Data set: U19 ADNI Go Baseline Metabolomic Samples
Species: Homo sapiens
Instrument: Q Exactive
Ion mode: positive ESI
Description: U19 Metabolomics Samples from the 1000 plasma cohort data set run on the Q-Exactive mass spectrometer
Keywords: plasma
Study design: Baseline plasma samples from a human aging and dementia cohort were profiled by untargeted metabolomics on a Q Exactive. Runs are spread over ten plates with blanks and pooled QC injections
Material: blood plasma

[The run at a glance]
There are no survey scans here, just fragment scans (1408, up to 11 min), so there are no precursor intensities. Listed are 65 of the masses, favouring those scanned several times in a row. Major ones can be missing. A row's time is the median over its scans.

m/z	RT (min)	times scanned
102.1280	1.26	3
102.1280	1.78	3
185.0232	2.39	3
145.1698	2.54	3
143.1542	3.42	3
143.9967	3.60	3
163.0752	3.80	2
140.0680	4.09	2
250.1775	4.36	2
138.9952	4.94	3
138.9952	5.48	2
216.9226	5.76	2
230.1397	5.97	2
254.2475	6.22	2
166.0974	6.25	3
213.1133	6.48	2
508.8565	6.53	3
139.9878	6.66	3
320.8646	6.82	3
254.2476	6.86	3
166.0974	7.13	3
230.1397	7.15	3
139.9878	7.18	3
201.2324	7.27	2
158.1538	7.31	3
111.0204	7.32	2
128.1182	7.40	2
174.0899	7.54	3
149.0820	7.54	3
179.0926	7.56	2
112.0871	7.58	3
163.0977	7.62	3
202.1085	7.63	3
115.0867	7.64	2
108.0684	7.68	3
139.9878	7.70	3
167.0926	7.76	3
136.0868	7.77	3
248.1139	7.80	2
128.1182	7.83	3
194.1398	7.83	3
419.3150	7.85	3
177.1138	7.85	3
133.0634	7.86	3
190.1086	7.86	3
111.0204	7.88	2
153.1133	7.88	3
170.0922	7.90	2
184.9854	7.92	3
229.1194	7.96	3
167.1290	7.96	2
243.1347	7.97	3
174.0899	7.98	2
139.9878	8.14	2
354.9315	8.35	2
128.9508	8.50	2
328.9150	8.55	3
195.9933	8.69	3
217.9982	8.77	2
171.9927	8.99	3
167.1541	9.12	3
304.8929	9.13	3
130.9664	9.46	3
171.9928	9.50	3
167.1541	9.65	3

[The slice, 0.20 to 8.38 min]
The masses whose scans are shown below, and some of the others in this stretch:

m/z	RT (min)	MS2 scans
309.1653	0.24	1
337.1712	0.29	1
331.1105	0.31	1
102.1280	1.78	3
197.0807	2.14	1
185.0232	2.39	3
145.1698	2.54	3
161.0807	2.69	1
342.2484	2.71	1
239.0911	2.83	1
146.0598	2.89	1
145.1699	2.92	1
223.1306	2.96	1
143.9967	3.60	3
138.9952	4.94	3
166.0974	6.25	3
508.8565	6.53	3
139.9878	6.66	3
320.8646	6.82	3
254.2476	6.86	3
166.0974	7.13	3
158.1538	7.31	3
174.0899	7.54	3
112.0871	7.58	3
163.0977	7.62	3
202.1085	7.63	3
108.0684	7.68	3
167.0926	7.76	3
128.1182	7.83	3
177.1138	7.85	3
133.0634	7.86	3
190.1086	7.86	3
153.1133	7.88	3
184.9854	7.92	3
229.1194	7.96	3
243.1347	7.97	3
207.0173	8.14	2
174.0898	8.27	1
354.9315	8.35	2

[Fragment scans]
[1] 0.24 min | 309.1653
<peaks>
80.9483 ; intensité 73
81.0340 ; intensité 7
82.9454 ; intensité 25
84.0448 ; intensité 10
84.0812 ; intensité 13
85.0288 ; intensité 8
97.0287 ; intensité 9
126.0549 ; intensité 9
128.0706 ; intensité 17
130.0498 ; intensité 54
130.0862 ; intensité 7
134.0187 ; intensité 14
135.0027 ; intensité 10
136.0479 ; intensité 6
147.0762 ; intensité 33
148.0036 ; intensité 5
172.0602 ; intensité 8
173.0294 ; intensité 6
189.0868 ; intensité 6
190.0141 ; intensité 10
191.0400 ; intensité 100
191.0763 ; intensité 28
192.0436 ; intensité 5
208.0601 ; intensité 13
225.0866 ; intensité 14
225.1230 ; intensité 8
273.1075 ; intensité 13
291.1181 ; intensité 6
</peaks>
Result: Tentative composition C12H25N2O7+. The call may need more than this one scan. Much of the strong signal is not assigned to this ion.

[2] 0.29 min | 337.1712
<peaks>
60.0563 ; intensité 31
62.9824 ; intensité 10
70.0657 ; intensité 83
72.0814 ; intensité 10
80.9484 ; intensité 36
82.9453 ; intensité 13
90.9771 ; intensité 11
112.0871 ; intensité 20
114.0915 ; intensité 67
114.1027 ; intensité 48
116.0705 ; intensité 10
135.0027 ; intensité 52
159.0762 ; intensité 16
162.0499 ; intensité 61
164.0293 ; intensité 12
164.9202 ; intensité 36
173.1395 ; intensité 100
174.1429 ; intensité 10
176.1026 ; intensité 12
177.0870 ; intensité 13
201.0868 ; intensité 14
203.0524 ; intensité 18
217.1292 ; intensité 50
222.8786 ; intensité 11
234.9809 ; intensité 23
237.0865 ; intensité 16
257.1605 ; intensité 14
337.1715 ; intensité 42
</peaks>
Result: Tentative composition C12H25N4O7+.
Annotated peaks: m/z 70.0657 C4H8N+ | m/z 72.0814 C4H10N+ | m/z 112.0871 C5H10N3+ | m/z 114.0915 C6H12NO+ | m/z 114.1027 C5H12N3+ | m/z 116.0705 C5H10NO2+ | m/z 159.0762 C6H11N2O3+ loss of C6H14N2O4 | m/z 164.0293 C3H6N3O5+ loss of C9H19NO2 | m/z 173.1395 C7H17N4O+ loss of C5H8O6 | m/z 176.1026 C6H14N3O3+ loss of C6H11NO4 | m/z 177.0870 C6H13N2O4+ loss of C6H12N2O3 | m/z 201.0868 C8H13N2O4+ loss of C4H12N2O3 | m/z 217.1292 C8H17N4O3+ loss of C4H8O4 | m/z 237.0865 C11H13N2O4+ | m/z 257.1605 C11H21N4O3+ loss of CH4O4 | m/z 337.1715 C12H25N4O7+ precursor

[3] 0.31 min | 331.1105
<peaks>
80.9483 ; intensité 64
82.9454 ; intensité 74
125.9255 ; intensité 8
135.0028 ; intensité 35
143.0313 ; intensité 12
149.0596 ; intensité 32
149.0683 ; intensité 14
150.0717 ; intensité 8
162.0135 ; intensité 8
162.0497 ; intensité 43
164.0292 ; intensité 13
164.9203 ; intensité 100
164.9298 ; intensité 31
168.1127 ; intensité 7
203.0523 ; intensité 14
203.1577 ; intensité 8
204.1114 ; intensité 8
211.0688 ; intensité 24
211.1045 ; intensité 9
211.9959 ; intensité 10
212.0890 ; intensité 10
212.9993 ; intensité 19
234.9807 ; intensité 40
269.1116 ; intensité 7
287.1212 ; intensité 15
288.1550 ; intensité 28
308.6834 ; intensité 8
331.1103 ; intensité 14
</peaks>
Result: Ion formula C11H20N2NaO8+; adduct and structure open. Another ion of the same compound would help confirm this. Much of the strong signal is not assigned to this ion.

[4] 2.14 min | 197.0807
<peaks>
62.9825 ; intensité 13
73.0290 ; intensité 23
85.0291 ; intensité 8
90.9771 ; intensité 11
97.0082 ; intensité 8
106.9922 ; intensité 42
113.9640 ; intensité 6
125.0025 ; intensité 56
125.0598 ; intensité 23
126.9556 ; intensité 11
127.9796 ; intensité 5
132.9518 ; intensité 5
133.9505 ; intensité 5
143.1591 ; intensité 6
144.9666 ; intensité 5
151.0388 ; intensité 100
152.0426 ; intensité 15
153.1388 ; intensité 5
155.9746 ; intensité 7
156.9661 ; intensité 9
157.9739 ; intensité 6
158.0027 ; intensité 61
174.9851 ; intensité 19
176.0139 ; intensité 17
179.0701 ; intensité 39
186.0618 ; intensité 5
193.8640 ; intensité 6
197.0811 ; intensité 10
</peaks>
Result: Ion C10H13O4+, likely [M+H]+ of C10H12O4; structure open. Much of the strong signal is not assigned to this ion.

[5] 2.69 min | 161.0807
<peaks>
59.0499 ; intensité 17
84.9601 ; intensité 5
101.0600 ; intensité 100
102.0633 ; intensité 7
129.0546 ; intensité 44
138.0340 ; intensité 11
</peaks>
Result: Ion C7H13O4+, likely [M+H]+ of C7H12O4; structure open.
Chance of each structure for C7H12O4 [M+H]+: Dimethyl glutarate, COC(=O)CCCC(=O)OC, p=0.37 | Methyl hexanedioate, COC(=O)CCCCC(=O)O, p=0.04 | dimethyl 2-methylbutanedioate, COC(=O)CC(C)C(=O)OC, p=0.03 | none of these, p=0.56
Annotated peaks: m/z 59.0499 C3H7O+ loss of C4H6O3 | m/z 101.0600 C5H9O2+ loss of C2H4O2 | m/z 129.0546 C6H9O3+ loss of CH4O

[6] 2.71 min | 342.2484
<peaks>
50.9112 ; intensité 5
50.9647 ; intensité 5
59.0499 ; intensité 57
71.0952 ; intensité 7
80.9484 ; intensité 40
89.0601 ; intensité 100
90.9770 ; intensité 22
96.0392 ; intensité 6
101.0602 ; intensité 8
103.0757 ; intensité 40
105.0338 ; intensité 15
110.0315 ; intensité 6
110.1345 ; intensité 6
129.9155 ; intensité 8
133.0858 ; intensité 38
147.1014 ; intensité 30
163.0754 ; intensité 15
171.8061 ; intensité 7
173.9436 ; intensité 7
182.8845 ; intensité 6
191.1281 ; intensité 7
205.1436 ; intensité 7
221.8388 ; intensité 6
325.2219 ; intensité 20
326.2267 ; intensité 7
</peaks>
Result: Ion C15H36NO7+, likely [M+NH4]+ of C15H32O7; structure open. Likely class: Organooxygen compounds.
Chance of each structure for C15H32O7 [M+NH4]+: CCOCCOCCOCCOCCOCCOCCOC, p=0.11 | COCCOCCCOCCOCCOCCOCCOC (in silico), p=0.08 | OCCCOCCCOCCCOCCOCCOCCO (in silico), p=0.03 | none of these, p=0.78
Annotated peaks: m/z 59.0499 C3H7O+ | m/z 89.0601 C4H9O2+ | m/z 101.0602 C5H9O2+ | m/z 103.0757 C5H11O2+ | m/z 105.0338 C7H5O+ | m/z 133.0858 C6H13O3+ | m/z 147.1014 C7H15O3+ | m/z 163.0754 C10H11O2+ | m/z 325.2219 C15H33O7+ loss of NH3

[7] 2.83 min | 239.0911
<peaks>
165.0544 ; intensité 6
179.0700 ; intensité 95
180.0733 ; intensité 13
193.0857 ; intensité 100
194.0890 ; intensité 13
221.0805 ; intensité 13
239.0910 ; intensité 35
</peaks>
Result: Ion C12H15O5+, likely [M+H]+ of C12H14O5; structure open.
Chance of each structure for C12H14O5 [M+H]+: 3-carboxy-4-methyl-5-propylene-2-furanpropanoic acid, CC=Cc1oc(CCC(=O)O)c(C(=O)O)c1C, p=0.40 | 3,4-dimethyl-5-carboxyethyl-2-furanacrylic acid, Cc1c(C=CC(=O)O)oc(CCC(=O)O)c1C, p=0.05 | none of these, p=0.55
Annotated peaks: m/z 165.0544 C9H9O3+ loss of C3H6O2 | m/z 179.0700 C10H11O3+ loss of C2H4O2 | m/z 193.0857 C11H13O3+ loss of CH2O2 | m/z 221.0805 C12H13O4+ loss of H2O | m/z 239.0910 C12H15O5+ precursor

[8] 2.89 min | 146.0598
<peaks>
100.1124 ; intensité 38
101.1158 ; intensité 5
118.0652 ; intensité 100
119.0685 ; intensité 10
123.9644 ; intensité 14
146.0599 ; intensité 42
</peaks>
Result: Ion formula C9H8NO+; adduct and structure open. Likely class: Indoles and derivatives.
Annotated peaks: m/z 118.0652 C8H8N+ loss of CO | m/z 146.0599 C9H8NO+ precursor

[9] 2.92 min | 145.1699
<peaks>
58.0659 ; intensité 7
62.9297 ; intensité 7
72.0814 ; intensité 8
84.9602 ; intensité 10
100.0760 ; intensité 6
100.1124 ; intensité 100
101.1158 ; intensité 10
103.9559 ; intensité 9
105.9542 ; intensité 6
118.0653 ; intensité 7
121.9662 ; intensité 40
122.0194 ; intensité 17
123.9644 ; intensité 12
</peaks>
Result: Ion C8H21N2+, likely [M+H]+ of C8H20N2; structure open. Likely class: Organonitrogen compounds.
Chance of each structure for C8H20N2 [M+H]+: N,N'-diethylbutane-1,4-diamine, CCNCCCCNCC, p=0.27 | none of these, p=0.73
Annotated peaks: m/z 58.0659 C3H8N+ loss of C5H13N | m/z 72.0814 C4H10N+ loss of C4H11N | m/z 100.1124 C6H14N+ loss of C2H7N

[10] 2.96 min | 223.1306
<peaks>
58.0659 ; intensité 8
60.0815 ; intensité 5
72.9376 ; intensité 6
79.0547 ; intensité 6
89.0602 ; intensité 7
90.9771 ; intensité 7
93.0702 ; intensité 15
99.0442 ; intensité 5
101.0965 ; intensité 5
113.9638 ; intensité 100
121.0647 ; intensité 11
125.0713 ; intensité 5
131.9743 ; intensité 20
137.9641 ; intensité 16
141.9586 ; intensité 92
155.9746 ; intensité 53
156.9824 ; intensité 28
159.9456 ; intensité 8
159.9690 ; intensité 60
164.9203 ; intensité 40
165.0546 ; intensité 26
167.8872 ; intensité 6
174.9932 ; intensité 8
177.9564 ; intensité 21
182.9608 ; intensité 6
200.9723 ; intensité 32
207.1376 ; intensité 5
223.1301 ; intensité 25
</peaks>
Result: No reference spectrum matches. No confident formula. Small ions: 101.0965 C6H13O+, 99.0442 C5H7O2+, 89.0602 C4H9O2+.

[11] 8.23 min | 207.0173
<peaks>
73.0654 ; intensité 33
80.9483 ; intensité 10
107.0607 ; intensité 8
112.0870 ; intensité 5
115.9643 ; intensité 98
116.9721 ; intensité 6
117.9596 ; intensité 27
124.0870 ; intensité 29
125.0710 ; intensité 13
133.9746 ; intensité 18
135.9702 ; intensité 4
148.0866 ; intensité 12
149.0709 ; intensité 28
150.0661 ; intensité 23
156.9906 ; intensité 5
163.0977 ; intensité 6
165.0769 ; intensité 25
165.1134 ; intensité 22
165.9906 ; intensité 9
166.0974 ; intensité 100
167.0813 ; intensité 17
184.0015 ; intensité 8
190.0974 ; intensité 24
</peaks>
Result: Reads as inorganic or metal-containing ion. This scan alone may not settle the call.

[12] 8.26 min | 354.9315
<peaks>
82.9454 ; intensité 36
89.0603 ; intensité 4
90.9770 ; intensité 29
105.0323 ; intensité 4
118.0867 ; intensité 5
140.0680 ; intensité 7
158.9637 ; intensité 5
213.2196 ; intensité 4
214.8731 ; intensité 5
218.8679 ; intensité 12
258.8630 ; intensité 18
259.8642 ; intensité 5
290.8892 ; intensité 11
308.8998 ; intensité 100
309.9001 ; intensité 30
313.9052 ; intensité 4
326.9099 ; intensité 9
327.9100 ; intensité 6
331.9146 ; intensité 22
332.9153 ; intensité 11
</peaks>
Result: Reads as inorganic or metal-containing ion.

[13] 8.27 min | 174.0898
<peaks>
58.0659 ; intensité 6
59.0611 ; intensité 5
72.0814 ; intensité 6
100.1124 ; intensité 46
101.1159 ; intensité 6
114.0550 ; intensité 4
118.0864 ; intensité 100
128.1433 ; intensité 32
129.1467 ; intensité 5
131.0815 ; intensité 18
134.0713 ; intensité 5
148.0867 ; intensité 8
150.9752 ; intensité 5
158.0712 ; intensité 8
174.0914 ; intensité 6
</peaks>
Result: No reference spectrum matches. No confident formula. Small ions: 158.0712 C9H8N3+.

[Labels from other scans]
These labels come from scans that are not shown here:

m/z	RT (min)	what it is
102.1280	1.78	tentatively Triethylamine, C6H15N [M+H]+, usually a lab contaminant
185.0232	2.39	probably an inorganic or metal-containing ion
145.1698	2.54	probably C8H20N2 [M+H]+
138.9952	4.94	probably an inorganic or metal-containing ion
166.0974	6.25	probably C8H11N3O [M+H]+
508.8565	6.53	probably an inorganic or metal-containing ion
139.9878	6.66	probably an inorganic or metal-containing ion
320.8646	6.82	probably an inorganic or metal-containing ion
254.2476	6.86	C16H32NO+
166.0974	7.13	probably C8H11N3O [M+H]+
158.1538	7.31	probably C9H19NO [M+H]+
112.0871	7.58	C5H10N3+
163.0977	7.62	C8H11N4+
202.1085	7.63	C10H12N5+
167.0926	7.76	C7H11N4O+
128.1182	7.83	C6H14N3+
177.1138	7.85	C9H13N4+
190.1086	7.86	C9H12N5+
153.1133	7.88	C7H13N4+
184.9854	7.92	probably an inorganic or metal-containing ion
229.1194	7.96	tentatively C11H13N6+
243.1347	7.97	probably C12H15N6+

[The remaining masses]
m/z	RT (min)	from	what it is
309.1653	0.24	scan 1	tentatively C12H25N2O7+ (the spectrum may be mixed)
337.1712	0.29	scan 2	tentatively C12H25N4O7+
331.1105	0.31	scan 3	probably C11H20N2NaO8+ (the spectrum may be mixed)
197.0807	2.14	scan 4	probably C10H12O4 [M+H]+ (the spectrum may be mixed)
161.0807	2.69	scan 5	probably C7H12O4 [M+H]+
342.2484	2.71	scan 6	probably C15H32O7 [M+NH4]+
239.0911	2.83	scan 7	probably C12H14O5 [M+H]+
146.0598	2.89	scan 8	C9H8NO+
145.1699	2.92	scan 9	probably C8H20N2 [M+H]+
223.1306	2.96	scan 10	unknown
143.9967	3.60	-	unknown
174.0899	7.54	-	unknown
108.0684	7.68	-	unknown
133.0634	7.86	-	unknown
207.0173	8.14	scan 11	probably an inorganic or metal-containing ion
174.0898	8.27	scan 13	unknown
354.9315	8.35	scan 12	probably an inorganic or metal-containing ion